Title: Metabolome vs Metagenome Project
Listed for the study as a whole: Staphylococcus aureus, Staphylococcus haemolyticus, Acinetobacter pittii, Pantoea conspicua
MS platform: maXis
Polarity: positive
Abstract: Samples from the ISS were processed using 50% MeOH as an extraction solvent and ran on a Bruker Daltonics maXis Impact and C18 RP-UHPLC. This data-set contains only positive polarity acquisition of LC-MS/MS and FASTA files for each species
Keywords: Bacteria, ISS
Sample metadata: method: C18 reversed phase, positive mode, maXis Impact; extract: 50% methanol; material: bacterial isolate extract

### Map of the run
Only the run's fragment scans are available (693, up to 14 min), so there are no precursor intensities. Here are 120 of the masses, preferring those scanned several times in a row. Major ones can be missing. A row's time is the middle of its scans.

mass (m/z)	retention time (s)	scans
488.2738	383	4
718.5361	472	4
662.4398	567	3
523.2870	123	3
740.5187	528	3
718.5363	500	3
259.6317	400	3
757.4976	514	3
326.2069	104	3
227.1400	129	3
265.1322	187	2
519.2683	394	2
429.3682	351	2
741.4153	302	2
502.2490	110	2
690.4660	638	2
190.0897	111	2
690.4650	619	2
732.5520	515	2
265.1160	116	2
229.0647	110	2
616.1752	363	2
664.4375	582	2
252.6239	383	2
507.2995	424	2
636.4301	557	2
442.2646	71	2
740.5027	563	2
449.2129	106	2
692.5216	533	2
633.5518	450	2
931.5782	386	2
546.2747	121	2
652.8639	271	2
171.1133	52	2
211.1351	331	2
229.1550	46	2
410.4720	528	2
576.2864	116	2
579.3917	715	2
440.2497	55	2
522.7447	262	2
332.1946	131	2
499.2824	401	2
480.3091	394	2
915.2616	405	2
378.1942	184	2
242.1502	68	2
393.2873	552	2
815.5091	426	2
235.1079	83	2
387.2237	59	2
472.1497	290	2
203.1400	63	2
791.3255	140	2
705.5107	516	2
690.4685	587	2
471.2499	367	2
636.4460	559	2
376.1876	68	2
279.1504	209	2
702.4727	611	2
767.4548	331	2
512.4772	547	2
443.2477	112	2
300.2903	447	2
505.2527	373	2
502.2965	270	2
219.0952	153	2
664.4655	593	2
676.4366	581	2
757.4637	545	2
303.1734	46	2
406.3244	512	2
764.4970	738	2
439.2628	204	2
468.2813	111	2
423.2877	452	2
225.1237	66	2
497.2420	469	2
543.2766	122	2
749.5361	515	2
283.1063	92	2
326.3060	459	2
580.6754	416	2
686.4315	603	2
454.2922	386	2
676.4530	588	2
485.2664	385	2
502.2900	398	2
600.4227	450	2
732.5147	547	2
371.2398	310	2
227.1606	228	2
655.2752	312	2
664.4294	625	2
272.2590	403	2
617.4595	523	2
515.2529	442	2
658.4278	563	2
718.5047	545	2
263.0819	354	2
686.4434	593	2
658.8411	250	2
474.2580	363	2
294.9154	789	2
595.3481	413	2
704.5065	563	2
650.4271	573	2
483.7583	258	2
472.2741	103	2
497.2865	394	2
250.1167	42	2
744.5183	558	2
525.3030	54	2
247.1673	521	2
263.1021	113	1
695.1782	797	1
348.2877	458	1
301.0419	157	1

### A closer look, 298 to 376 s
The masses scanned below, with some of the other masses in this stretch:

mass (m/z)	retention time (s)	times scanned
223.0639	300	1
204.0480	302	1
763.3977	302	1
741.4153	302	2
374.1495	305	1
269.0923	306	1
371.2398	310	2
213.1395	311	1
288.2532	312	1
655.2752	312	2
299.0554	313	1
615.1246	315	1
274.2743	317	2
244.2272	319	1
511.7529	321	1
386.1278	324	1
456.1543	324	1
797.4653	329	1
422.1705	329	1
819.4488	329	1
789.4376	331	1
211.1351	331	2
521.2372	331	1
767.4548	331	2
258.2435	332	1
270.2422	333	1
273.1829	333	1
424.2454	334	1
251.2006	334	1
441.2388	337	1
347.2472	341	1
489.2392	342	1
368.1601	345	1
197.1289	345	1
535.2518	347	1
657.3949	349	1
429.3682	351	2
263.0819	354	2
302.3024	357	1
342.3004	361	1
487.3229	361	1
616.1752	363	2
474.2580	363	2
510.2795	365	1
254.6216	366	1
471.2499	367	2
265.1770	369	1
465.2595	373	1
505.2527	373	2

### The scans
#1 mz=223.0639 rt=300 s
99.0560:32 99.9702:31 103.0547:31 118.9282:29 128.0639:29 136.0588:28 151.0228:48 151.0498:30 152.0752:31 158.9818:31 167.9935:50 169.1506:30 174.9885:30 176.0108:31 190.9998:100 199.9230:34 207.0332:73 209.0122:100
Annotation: Low-mass fragments fit 103.0547 C8H7+.

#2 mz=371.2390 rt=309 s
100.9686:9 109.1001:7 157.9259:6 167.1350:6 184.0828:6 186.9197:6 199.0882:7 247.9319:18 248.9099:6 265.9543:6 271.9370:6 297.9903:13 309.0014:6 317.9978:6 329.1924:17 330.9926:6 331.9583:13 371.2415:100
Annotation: Ion formula probably C18H36NaO6+. This scan alone may not settle the call.

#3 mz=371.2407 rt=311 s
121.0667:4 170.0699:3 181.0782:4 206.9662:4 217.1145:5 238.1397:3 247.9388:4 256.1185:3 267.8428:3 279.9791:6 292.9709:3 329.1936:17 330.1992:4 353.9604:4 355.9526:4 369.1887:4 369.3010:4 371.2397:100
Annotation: Ion formula probably C18H36NaO6+. This scan alone may not settle the call.

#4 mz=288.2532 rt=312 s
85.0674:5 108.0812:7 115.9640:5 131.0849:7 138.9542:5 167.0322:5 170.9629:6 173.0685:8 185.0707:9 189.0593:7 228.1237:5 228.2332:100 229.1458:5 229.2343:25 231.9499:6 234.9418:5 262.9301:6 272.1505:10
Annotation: Ion formula probably C16H34NO3+.
Peak assignments:
- 228.2332: C14H30NO+ (C2H4O2 lost)
- 131.0849: C10H11+
- 108.0812: C7H10N+

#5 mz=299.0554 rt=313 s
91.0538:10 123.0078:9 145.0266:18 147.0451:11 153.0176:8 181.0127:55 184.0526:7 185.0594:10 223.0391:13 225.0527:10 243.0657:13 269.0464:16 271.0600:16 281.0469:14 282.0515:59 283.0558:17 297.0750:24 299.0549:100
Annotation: C16H11O6+; most likely C16H10O6 as [M+H]+. No structure assigned.
Structure candidates for C16H10O6 [M+H]+, most likely first:
- 0.36 Irisone B, O=c1c(-c2ccccc2O)coc2cc3c(c(O)c12)OCO3
- 0.64 not listed
Peak assignments:
- 299.0549: C16H11O6+ (precursor)
- 282.0515: C16H10O5+•
- 271.0600: C15H11O5+ (CO lost)
- 243.0657: C14H11O4+ (C2O2 lost)
- 185.0594: C12H9O2+
- 184.0526: C12H8O2+•
- 181.0127: C8H5O5+
- 153.0176: C7H5O4+

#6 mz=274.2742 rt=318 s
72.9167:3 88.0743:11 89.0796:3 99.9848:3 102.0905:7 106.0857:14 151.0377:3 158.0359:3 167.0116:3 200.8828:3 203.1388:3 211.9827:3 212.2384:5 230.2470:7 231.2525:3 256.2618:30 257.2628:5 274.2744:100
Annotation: Ion formula C16H36NO2+; adduct and structure open.
Peak assignments:
- 274.2744: C16H36NO2+ (precursor)
- 256.2618: C16H34NO+ (H2O lost)
- 230.2470: C14H32NO+ (C2H4O lost)
- 106.0857: C4H12NO2+
- 102.0905: C5H12NO+

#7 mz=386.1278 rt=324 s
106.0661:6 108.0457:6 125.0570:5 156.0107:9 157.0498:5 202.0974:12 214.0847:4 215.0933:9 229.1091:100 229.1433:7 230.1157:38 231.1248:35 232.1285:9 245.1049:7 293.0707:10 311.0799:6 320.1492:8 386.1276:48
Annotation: C18H20N5O3S+; most likely C18H19N5O3S as [M+H]+. No structure assigned. Likely class: Benzene and substituted derivatives.
Structure candidates for C18H19N5O3S [M+H]+, most likely first:
- 0.11 Nc1ccc(S(=O)(=O)Nc2nc3ccccc3nc2N2CCOCC2)cc1
- 0.89 not listed
Peak assignments:
- 386.1276: C18H20N5O3S+ (precursor)
- 320.1492: C18H18N5O+ (H2O2S lost)
- 293.0707: C12H13N4O3S+ (C6H7N lost)
- 230.1157: C12H14N4O+•
- 229.1433: C13H17N4+
- 229.1091: C12H13N4O+
- 215.0933: C11H11N4O+
- 202.0974: C11H12N3O+
- 157.0498: C8H5N4+
- 156.0107: C6H6NO2S+

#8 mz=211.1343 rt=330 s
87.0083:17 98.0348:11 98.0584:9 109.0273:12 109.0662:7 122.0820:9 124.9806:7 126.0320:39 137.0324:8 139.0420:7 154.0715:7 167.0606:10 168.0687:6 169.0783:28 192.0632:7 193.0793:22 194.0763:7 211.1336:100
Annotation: Ion formula probably C12H19O3+. This spectrum alone may not be enough to confirm it.

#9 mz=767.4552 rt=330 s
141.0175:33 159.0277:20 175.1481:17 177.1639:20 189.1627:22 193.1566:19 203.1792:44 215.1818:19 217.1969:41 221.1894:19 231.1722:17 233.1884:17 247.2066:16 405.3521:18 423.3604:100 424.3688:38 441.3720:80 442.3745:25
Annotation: Not annotated.

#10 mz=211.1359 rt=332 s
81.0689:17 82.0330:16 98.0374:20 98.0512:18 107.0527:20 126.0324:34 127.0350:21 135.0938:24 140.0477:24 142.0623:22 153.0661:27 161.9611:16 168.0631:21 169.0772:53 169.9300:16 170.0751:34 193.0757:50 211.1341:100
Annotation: Unassigned.

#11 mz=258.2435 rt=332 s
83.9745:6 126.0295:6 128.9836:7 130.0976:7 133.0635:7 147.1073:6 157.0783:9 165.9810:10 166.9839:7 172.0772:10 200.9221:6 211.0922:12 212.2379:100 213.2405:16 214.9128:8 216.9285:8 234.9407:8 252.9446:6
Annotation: Ion formula C15H32NO2+; adduct and structure open. Likely class: Carboxylic acids and derivatives.
Peak assignments:
- 212.2379: C14H30N+ (CH2O2 lost)

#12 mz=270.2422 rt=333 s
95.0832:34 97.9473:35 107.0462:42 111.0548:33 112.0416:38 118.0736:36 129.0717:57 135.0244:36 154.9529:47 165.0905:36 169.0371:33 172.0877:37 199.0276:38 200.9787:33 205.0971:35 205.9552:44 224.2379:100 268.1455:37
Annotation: Ion formula C16H32NO2+; adduct and structure open. Some main peaks are unassigned, so the spectrum may be mixed.

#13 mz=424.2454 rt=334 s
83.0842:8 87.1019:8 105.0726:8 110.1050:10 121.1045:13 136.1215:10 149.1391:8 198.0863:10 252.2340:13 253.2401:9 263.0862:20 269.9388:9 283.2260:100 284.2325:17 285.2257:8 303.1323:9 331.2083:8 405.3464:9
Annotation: [M+H]+ of LPE 14:1, C19H38NO7P (rule-based lipid annotation).
Peak assignments:
- 283.2260: C17H31O3+

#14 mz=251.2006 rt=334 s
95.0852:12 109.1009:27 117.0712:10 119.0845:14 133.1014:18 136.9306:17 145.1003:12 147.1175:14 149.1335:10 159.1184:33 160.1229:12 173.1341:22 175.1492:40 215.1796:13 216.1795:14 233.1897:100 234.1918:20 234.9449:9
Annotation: Ion formula C16H27O2+; adduct and structure open.
Peak assignments:
- 233.1897: C16H25O+ (H2O lost)
- 215.1796: C16H23+ (2 H2O lost)
- 147.1175: C11H15+
- 133.1014: C10H13+
- 119.0845: C9H11+
- 109.1009: C8H13+
- 95.0852: C7H11+

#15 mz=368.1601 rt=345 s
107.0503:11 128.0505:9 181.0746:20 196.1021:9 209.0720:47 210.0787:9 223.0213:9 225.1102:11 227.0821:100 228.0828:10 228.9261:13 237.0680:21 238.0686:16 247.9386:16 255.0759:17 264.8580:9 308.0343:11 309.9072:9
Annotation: Ion formula probably C20H22N3O4+.

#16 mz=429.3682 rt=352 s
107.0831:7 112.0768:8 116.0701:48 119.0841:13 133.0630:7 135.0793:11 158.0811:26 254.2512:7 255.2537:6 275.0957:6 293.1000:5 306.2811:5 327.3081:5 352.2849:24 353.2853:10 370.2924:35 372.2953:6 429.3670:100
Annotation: Neutral losses: C3H9N to 370.2924. Low-mass fragments fit 116.0701 C5H10NO2+.

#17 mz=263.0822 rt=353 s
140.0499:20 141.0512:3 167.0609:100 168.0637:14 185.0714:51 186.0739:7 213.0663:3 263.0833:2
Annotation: Tentatively furan-2-yl(9H-pyrido[3,4-b]indol-1-yl)methanone, O=C(c1ccco1)c1nccc2c1[nH]c1ccccc12 (C16H10N2O2, [M+H]+).
Structure candidates for C16H10N2O2 [M+H]+, most likely first:
- 0.66 furan-2-yl(9H-pyrido[3,4-b]indol-1-yl)methanone, O=C(c1ccco1)c1nccc2c1[nH]c1ccccc12
- 0.03 furan-2-yl(pyrrolo[1,2-a]quinoxalin-4-yl)methanone, O=C(c1ccco1)c1nc2ccccc2n2cccc12
- 0.31 not listed
Peak assignments:
- 263.0833: C16H11N2O2+ (precursor)
- 167.0609: C11H7N2+ (C5H4O2 lost)
- 140.0499: C10H6N+

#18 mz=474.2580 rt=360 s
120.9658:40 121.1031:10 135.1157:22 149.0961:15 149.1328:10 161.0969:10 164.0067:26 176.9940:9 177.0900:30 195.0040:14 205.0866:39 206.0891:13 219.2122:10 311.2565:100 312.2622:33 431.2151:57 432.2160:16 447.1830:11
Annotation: Likely the lipid LPE 16:1 (C21H42NO7P, [M+Na]+).
Peak assignments:
- 431.2151: C19H37NaO7P+ (C2H5N lost)
- 205.0866: C12H13O3+
- 177.0900: C11H13O2+
- 161.0969: C11H13O+
- 149.1328: C11H17+
- 149.0961: C10H13O+
- 135.1157: C10H15+

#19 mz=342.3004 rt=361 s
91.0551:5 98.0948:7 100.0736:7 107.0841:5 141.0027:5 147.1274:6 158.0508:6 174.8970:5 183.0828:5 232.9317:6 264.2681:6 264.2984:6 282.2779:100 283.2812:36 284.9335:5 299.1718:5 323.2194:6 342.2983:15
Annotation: Ion formula C20H40NO3+; adduct and structure open.
Peak assignments:
- 342.2983: C20H40NO3+ (precursor)
- 282.2779: C18H36NO+ (C2H4O2 lost)
- 264.2681: C18H34N+ (C2H6O3 lost)
- 91.0551: C7H7+

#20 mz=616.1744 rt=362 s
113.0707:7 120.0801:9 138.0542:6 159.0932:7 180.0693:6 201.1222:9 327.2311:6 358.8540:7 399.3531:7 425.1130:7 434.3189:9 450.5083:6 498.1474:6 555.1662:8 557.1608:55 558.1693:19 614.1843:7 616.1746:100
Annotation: Low-mass fragments fit 120.0801 C8H10N+, 113.0707 C5H9N2O+.

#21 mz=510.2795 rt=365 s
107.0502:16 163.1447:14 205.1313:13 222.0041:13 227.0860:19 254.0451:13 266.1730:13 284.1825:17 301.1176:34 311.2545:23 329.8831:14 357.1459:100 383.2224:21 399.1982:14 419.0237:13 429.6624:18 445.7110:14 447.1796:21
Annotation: No annotation.

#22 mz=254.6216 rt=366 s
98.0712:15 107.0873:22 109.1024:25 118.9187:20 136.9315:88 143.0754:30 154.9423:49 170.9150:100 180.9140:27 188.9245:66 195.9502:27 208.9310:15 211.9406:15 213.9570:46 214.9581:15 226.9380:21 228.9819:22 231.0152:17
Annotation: Reads as inorganic or metal-containing ion.

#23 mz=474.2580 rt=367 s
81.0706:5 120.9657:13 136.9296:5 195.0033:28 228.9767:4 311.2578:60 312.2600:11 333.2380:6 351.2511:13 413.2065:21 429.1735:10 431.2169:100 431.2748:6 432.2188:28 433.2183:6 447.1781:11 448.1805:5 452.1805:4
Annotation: A weak lead: LPE 16:1, C21H42NO7P, [M+Na]+.
Peak assignments:
- 431.2169: C19H37NaO7P+ (C2H5N lost)
- 413.2065: C19H35NaO6P+ (C2H7NO lost)
- 351.2511: C19H36NaO4+
- 333.2380: C19H34NaO3+
- 311.2578: C19H35O3+
- 195.0033: C3H9NaO6P+
- 81.0706: C6H9+

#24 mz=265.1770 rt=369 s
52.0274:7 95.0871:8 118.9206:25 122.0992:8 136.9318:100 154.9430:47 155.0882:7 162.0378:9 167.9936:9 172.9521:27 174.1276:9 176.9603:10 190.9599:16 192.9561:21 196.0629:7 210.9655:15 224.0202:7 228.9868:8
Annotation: Unknown.

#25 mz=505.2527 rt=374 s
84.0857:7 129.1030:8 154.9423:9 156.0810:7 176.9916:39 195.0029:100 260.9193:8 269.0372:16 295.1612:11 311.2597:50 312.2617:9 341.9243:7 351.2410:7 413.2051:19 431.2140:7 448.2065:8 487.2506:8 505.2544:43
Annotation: Likely the lipid LPG 16:1 (C22H43O9P, [M+Na]+).
Peak assignments:
- 505.2544: C22H43NaO9P+ (precursor)
- 431.2140: C19H37NaO7P+ (C3H6O2 lost)
- 413.2051: C19H35NaO6P+ (C3H8O3 lost)
- 195.0029: C3H9NaO6P+
- 176.9916: C3H7NaO5P+

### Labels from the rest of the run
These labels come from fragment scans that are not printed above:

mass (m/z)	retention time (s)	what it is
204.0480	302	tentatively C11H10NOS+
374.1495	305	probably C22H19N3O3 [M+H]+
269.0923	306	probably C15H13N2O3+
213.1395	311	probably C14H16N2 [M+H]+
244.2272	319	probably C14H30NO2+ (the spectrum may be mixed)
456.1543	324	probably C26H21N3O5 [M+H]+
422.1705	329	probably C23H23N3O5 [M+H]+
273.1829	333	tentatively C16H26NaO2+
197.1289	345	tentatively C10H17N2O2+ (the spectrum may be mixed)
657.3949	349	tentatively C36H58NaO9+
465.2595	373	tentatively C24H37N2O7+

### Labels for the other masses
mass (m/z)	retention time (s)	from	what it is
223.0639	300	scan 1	unassigned
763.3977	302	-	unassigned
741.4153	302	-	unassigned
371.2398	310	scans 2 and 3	tentatively C18H36NaO6+
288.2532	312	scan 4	tentatively C16H34NO3+
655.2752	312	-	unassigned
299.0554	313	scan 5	probably C16H10O6 [M+H]+
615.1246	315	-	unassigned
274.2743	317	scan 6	C16H36NO2+
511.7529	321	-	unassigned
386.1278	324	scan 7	probably C18H19N5O3S [M+H]+
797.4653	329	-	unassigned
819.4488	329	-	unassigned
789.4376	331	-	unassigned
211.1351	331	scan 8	tentatively C12H19O3+
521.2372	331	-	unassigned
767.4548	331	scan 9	unassigned
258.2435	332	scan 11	C15H32NO2+
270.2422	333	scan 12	probably C16H32NO2+ (the spectrum may be mixed)
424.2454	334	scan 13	LPE 14:1, C19H38NO7P [M+H]+
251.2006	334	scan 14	C16H27O2+
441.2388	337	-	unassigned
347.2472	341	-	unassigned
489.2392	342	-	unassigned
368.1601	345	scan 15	tentatively C20H22N3O4+
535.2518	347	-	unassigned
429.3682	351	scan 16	unassigned
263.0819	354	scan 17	tentatively furan-2-yl(9H-pyrido[3,4-b]indol-1-yl)methanone, C16H10N2O2 [M+H]+
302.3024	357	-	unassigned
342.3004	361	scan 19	C20H40NO3+
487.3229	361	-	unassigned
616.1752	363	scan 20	unassigned
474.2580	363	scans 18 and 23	likely LPE 16:1, C21H42NO7P [M+Na]+
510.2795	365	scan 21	unassigned
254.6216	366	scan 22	probably an inorganic or metal-containing ion
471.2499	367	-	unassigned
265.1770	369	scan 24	unassigned
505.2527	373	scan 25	likely LPG 16:1, C22H43O9P [M+Na]+